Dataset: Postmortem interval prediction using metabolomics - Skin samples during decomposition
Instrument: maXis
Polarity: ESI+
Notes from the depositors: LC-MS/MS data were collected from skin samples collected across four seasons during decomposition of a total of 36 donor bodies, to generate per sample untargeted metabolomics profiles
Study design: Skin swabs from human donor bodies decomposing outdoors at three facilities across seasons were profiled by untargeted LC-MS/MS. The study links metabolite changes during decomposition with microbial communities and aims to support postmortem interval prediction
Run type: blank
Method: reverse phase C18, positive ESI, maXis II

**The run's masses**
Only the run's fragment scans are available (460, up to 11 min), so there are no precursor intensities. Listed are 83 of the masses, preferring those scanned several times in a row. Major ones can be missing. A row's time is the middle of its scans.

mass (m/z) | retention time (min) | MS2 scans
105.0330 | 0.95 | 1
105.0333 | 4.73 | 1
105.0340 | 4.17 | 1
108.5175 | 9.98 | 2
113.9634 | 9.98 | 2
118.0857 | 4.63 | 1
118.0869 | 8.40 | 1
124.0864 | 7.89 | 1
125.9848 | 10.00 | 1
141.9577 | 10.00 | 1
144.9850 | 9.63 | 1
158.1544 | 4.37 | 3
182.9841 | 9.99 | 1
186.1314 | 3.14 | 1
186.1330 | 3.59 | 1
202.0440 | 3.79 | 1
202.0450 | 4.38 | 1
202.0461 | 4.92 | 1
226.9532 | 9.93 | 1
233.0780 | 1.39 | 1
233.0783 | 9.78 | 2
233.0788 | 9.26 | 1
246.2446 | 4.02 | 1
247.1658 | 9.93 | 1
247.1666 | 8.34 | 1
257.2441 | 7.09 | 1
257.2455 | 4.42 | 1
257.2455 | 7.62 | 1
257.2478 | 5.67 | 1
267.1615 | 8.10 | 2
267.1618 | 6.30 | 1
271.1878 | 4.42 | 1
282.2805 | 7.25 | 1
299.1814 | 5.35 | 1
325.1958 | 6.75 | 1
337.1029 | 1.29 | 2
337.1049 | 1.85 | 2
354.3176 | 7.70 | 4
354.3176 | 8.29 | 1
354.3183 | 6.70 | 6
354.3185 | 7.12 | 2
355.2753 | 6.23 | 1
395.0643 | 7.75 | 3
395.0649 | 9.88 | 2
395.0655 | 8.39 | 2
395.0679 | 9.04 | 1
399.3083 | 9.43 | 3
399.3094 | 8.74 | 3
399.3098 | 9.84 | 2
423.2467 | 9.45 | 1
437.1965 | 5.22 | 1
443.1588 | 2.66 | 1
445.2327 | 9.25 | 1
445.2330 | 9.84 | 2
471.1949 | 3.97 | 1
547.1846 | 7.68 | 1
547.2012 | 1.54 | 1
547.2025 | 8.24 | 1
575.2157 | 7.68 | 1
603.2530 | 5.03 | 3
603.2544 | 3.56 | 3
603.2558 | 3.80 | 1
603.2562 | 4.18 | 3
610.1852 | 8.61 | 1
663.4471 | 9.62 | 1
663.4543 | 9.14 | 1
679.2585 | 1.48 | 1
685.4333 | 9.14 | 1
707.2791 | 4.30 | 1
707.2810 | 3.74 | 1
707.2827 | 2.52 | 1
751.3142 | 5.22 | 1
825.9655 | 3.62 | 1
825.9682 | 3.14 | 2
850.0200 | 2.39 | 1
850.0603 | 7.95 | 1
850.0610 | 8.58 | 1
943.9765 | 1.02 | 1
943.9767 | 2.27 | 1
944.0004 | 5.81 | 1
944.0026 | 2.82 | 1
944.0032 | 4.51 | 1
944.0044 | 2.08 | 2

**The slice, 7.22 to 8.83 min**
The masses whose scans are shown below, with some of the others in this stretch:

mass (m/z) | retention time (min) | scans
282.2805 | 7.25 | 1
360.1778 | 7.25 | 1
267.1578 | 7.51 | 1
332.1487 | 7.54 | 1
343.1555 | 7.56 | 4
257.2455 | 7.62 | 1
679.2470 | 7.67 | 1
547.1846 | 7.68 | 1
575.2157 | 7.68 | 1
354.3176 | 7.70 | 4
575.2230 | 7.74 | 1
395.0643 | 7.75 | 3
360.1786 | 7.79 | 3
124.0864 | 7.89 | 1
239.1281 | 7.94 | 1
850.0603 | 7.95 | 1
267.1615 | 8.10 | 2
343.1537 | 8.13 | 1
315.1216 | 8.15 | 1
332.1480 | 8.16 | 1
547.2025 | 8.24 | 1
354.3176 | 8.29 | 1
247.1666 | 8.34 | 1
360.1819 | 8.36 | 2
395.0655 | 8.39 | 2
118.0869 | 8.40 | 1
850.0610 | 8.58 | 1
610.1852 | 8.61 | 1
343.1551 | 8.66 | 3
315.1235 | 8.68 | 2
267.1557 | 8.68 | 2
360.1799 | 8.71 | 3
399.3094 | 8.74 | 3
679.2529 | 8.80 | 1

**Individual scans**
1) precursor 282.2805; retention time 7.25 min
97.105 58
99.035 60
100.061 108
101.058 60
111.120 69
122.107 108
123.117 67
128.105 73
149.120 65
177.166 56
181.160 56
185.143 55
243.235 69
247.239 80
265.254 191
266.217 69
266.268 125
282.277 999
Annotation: Ion formula probably C18H36NO+.

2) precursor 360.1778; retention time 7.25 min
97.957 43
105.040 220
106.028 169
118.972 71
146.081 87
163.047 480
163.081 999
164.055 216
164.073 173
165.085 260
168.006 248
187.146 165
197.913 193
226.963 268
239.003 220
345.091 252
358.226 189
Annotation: Ion formula probably C20H26NO5+. A better scan would help confirm this. Much of the strong signal is not assigned to this ion.

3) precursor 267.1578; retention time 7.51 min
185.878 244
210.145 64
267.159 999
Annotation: Ion formula probably C15H23O4+. A better scan would help confirm this.

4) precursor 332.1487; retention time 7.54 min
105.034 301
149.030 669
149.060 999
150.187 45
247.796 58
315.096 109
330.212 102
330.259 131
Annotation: Ion formula probably C18H22NO5+. Estimated probability 0.85.
Annotated peaks: m/z 105.034 C7H5O+ | m/z 149.060 C9H9O2+

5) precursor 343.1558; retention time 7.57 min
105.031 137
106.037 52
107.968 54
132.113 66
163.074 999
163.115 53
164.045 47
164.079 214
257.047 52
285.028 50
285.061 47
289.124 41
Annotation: [M+H]+ of C20H22O5; best candidate, uncertain: Di(propylene glycol) dibenzoate, CC(COCC(C)OC(=O)c1ccccc1)OC(=O)c1ccccc1. A better scan would help confirm this. Estimated probability 0.50.
Candidates for C20H22O5 [M+H]+, with the chance of each: Di(propylene glycol) dibenzoate, CC(COCC(C)OC(=O)c1ccccc1)OC(=O)c1ccccc1 (0.50) | 2-(2-benzoyloxypropoxy)propyl benzoate, CC(COC(=O)c1ccccc1)OCC(C)OC(=O)c1ccccc1 (0.07) | 3-(3-benzoyloxypropoxy)propyl benzoate, O=C(OCCCOCCCOC(=O)c1ccccc1)c1ccccc1 (0.07) | 3-(2-benzoyloxypropoxy)propyl benzoate, CC(COCCCOC(=O)c1ccccc1)OC(=O)c1ccccc1 (0.03) | not listed (0.33)
Annotated peaks: m/z 163.074 C10H11O2+ | m/z 257.047 C14H9O5+ (loss of C6H14) | m/z 289.124 C20H17O2+ (loss of 3 H2O)

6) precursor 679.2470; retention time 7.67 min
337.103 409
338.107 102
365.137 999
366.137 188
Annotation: Tentative formulas, best first: C29H43O18+ 0.15. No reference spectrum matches.

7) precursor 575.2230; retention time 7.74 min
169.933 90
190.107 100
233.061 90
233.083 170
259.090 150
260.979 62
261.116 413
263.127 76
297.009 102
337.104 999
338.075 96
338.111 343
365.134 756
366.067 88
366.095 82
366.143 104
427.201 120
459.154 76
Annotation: Ion C31H36NaO9+, likely [M+Na]+ of C31H36O9; structure open. Estimated probability 0.75.
Annotated peaks: m/z 233.083 C13H13O4+ | m/z 365.134 C20H22NaO5+

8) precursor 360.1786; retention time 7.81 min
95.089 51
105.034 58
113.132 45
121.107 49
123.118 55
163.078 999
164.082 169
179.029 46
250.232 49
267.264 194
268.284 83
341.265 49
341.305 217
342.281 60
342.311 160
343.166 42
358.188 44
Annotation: The ion is C20H26NO5+. A better scan would help confirm this. Much of the strong signal is not assigned to this ion.

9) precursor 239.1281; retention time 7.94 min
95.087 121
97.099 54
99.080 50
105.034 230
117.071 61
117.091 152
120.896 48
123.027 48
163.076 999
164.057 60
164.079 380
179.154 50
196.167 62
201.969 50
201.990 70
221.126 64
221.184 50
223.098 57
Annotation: Ion C13H19O4+, likely [M+H]+ of C13H18O4; structure open. A better scan would help confirm this. Estimated probability 0.84.
Candidates for C13H18O4 [M+H]+, with the chance of each: 1-(2-hydroxypropoxy)propan-2-yl benzoate, CC(O)COCC(C)OC(=O)c1ccccc1 (0.29) | 1-(1-hydroxypropan-2-yloxy)propan-2-yl benzoate, CC(CO)OCC(C)OC(=O)c1ccccc1 (0.06) | not listed (0.65)
Annotated peaks: m/z 95.087 C7H11+ | m/z 99.080 C6H11O+ | m/z 105.034 C7H5O+ | m/z 117.071 C9H9+ | m/z 117.091 C6H13O2+ | m/z 163.076 C10H11O2+ (loss of C3H8O2) | m/z 223.098 C12H15O4+ (loss of CH4)

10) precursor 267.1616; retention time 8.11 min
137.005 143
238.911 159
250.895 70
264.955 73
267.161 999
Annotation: Ion formula probably C15H23O4+. A better scan would help confirm this.

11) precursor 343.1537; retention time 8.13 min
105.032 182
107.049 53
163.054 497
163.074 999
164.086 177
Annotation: Likely Di(propylene glycol) dibenzoate, CC(COCC(C)OC(=O)c1ccccc1)OC(=O)c1ccccc1 (C20H22O5, [M+H]+). Estimated probability 0.82.
Candidates for C20H22O5 [M+H]+, with the chance of each: Di(propylene glycol) dibenzoate, CC(COCC(C)OC(=O)c1ccccc1)OC(=O)c1ccccc1 (0.82) | not listed (0.18)
Annotated peaks: m/z 107.049 C7H7O+ (piece *C(=O)c1ccccc1) | m/z 163.054 C13H7+ | m/z 163.074 C10H11O2+ (piece *CC(C)OC(=O)c1ccccc1)

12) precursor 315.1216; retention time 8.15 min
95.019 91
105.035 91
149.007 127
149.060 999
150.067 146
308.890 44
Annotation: Likely Diethylene glycol dibenzoate, O=C(OCCOCCOC(=O)c1ccccc1)c1ccccc1 (C18H18O5, [M+H]+). Estimated probability 0.83.
Candidates for C18H18O5 [M+H]+, with the chance of each: Diethylene glycol dibenzoate, O=C(OCCOCCOC(=O)c1ccccc1)c1ccccc1 (0.83) | not listed (0.17)
Annotated peaks: m/z 105.035 C7H5O+ benzoyl | m/z 149.060 C9H9O2+ (piece *CCOC(=O)c1ccccc1)

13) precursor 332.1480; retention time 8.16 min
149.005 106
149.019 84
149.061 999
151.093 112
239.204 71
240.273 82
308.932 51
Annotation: The ion is C18H22NO5+. A better scan would help confirm this. Estimated probability 0.95.
Annotated peaks: m/z 149.061 C9H9O2+

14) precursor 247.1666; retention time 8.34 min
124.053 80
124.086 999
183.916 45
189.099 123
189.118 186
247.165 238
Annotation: Ion formula probably C12H19N6+. A better scan would help confirm this. Estimated probability 0.90.
Annotated peaks: m/z 124.086 C6H10N3+ | m/z 247.165 precursor

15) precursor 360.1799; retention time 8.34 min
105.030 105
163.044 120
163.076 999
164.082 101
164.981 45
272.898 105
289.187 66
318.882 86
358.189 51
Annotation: Ion formula probably C20H26NO5+. A better scan would help confirm this. Estimated probability 0.76.
Candidates for C20H22O5 [M+NH4]+, with the chance of each: Di(propylene glycol) dibenzoate, CC(COCC(C)OC(=O)c1ccccc1)OC(=O)c1ccccc1 (0.08) | CC=Cc1ccc(OC(C)C(O)c2ccc3c(c2)OCO3)c(OC)c1 (0.03) | not listed (0.89)
Annotated peaks: m/z 163.076 C10H11O2+

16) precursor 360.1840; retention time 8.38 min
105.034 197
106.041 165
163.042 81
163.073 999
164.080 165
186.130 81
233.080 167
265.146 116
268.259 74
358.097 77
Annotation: Ion formula probably C20H26NO5+. Much of the strong signal is not assigned to this ion.

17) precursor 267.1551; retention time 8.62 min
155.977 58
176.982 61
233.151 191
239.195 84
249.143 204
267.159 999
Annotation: Ion formula probably C15H23O4+. A better scan would help confirm this.

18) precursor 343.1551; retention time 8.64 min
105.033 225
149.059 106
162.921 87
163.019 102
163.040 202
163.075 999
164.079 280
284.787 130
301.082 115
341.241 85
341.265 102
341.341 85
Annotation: [M+H]+ of C20H22O5; best candidate, uncertain: Di(propylene glycol) dibenzoate, CC(COCC(C)OC(=O)c1ccccc1)OC(=O)c1ccccc1. A better scan would help confirm this. Estimated probability 0.70.
Candidates for C20H22O5 [M+H]+, with the chance of each: Di(propylene glycol) dibenzoate, CC(COCC(C)OC(=O)c1ccccc1)OC(=O)c1ccccc1 (0.70) | 2-(2-benzoyloxypropoxy)propyl benzoate, CC(COC(=O)c1ccccc1)OCC(C)OC(=O)c1ccccc1 (0.04) | not listed (0.26)
Annotated peaks: m/z 105.033 C7H5O+ | m/z 149.059 C9H9O2+ | m/z 163.040 C9H7O3+ | m/z 163.075 C10H11O2+

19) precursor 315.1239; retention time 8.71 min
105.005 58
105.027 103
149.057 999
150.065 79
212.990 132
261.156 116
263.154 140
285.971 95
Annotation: The ion is C18H19O5+. A better scan would help confirm this. Much of the strong signal is not assigned to this ion.

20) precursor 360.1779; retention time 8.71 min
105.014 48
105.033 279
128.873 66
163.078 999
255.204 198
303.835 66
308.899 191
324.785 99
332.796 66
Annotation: The ion is C20H26NO5+. A better scan would help confirm this. Much of the strong signal is not assigned to this ion.

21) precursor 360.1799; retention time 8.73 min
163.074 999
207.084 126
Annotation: Ion formula probably C20H26NO5+. A better scan would help confirm this. Estimated probability 0.84.
Annotated peaks: m/z 163.074 C10H11O2+

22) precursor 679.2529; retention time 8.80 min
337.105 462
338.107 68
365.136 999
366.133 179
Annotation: Tentative formulas, best first: C33H43O15+ 0.15; C28H43N2O17+ 0.10; C40H39O10+ 0.08. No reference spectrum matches.

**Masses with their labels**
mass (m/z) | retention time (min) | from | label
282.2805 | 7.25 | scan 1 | tentatively C18H36NO+
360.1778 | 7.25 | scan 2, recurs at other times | tentatively C20H26NO5+ (the spectrum may be mixed) (perhaps background, or a peak's tail)
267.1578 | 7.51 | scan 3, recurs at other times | tentatively C15H23O4+ (perhaps background, or a peak's tail)
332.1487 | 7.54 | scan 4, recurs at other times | tentatively C18H22NO5+ (perhaps background, or a peak's tail)
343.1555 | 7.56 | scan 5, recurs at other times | tentatively Di(propylene glycol) dibenzoate, C20H22O5 [M+H]+, usually a lab contaminant (perhaps background, or a peak's tail)
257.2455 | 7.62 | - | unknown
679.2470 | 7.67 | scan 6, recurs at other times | unknown (perhaps background, or a peak's tail)
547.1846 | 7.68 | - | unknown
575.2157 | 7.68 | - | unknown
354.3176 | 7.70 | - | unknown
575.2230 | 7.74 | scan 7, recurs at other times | probably C31H36O9 [M+Na]+ (perhaps background, or a peak's tail)
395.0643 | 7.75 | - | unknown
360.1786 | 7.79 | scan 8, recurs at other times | probably C20H26NO5+ (the spectrum may be mixed) (perhaps background, or a peak's tail)
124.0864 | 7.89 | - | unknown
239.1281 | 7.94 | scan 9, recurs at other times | probably C13H18O4 [M+H]+ (perhaps background, or a peak's tail)
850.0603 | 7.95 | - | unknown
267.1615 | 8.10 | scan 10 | tentatively C15H23O4+
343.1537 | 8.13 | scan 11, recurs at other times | likely Di(propylene glycol) dibenzoate, C20H22O5 [M+H]+, usually a lab contaminant (perhaps background, or a peak's tail)
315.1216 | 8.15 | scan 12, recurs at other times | likely Diethylene glycol dibenzoate, C18H18O5 [M+H]+, usually a lab contaminant (perhaps background, or a peak's tail)
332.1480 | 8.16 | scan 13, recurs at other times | probably C18H22NO5+ (perhaps background, or a peak's tail)
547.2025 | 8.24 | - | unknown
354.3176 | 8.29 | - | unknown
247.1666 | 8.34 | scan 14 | tentatively C12H19N6+
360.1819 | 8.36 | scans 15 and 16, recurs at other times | tentatively C20H26NO5+ (perhaps background, or a peak's tail)
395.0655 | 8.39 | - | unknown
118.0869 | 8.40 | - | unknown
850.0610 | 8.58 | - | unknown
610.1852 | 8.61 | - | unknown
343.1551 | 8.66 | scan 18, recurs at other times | tentatively Di(propylene glycol) dibenzoate, C20H22O5 [M+H]+, usually a lab contaminant (perhaps background, or a peak's tail)
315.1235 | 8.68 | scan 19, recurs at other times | probably C18H19O5+ (the spectrum may be mixed) (perhaps background, or a peak's tail)
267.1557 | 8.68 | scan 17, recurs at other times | tentatively C15H23O4+ (perhaps background, or a peak's tail)
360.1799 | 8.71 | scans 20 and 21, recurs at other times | probably C20H26NO5+ (the spectrum may be mixed) (perhaps background, or a peak's tail)
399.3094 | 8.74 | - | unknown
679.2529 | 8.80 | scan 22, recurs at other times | unknown (perhaps background, or a peak's tail)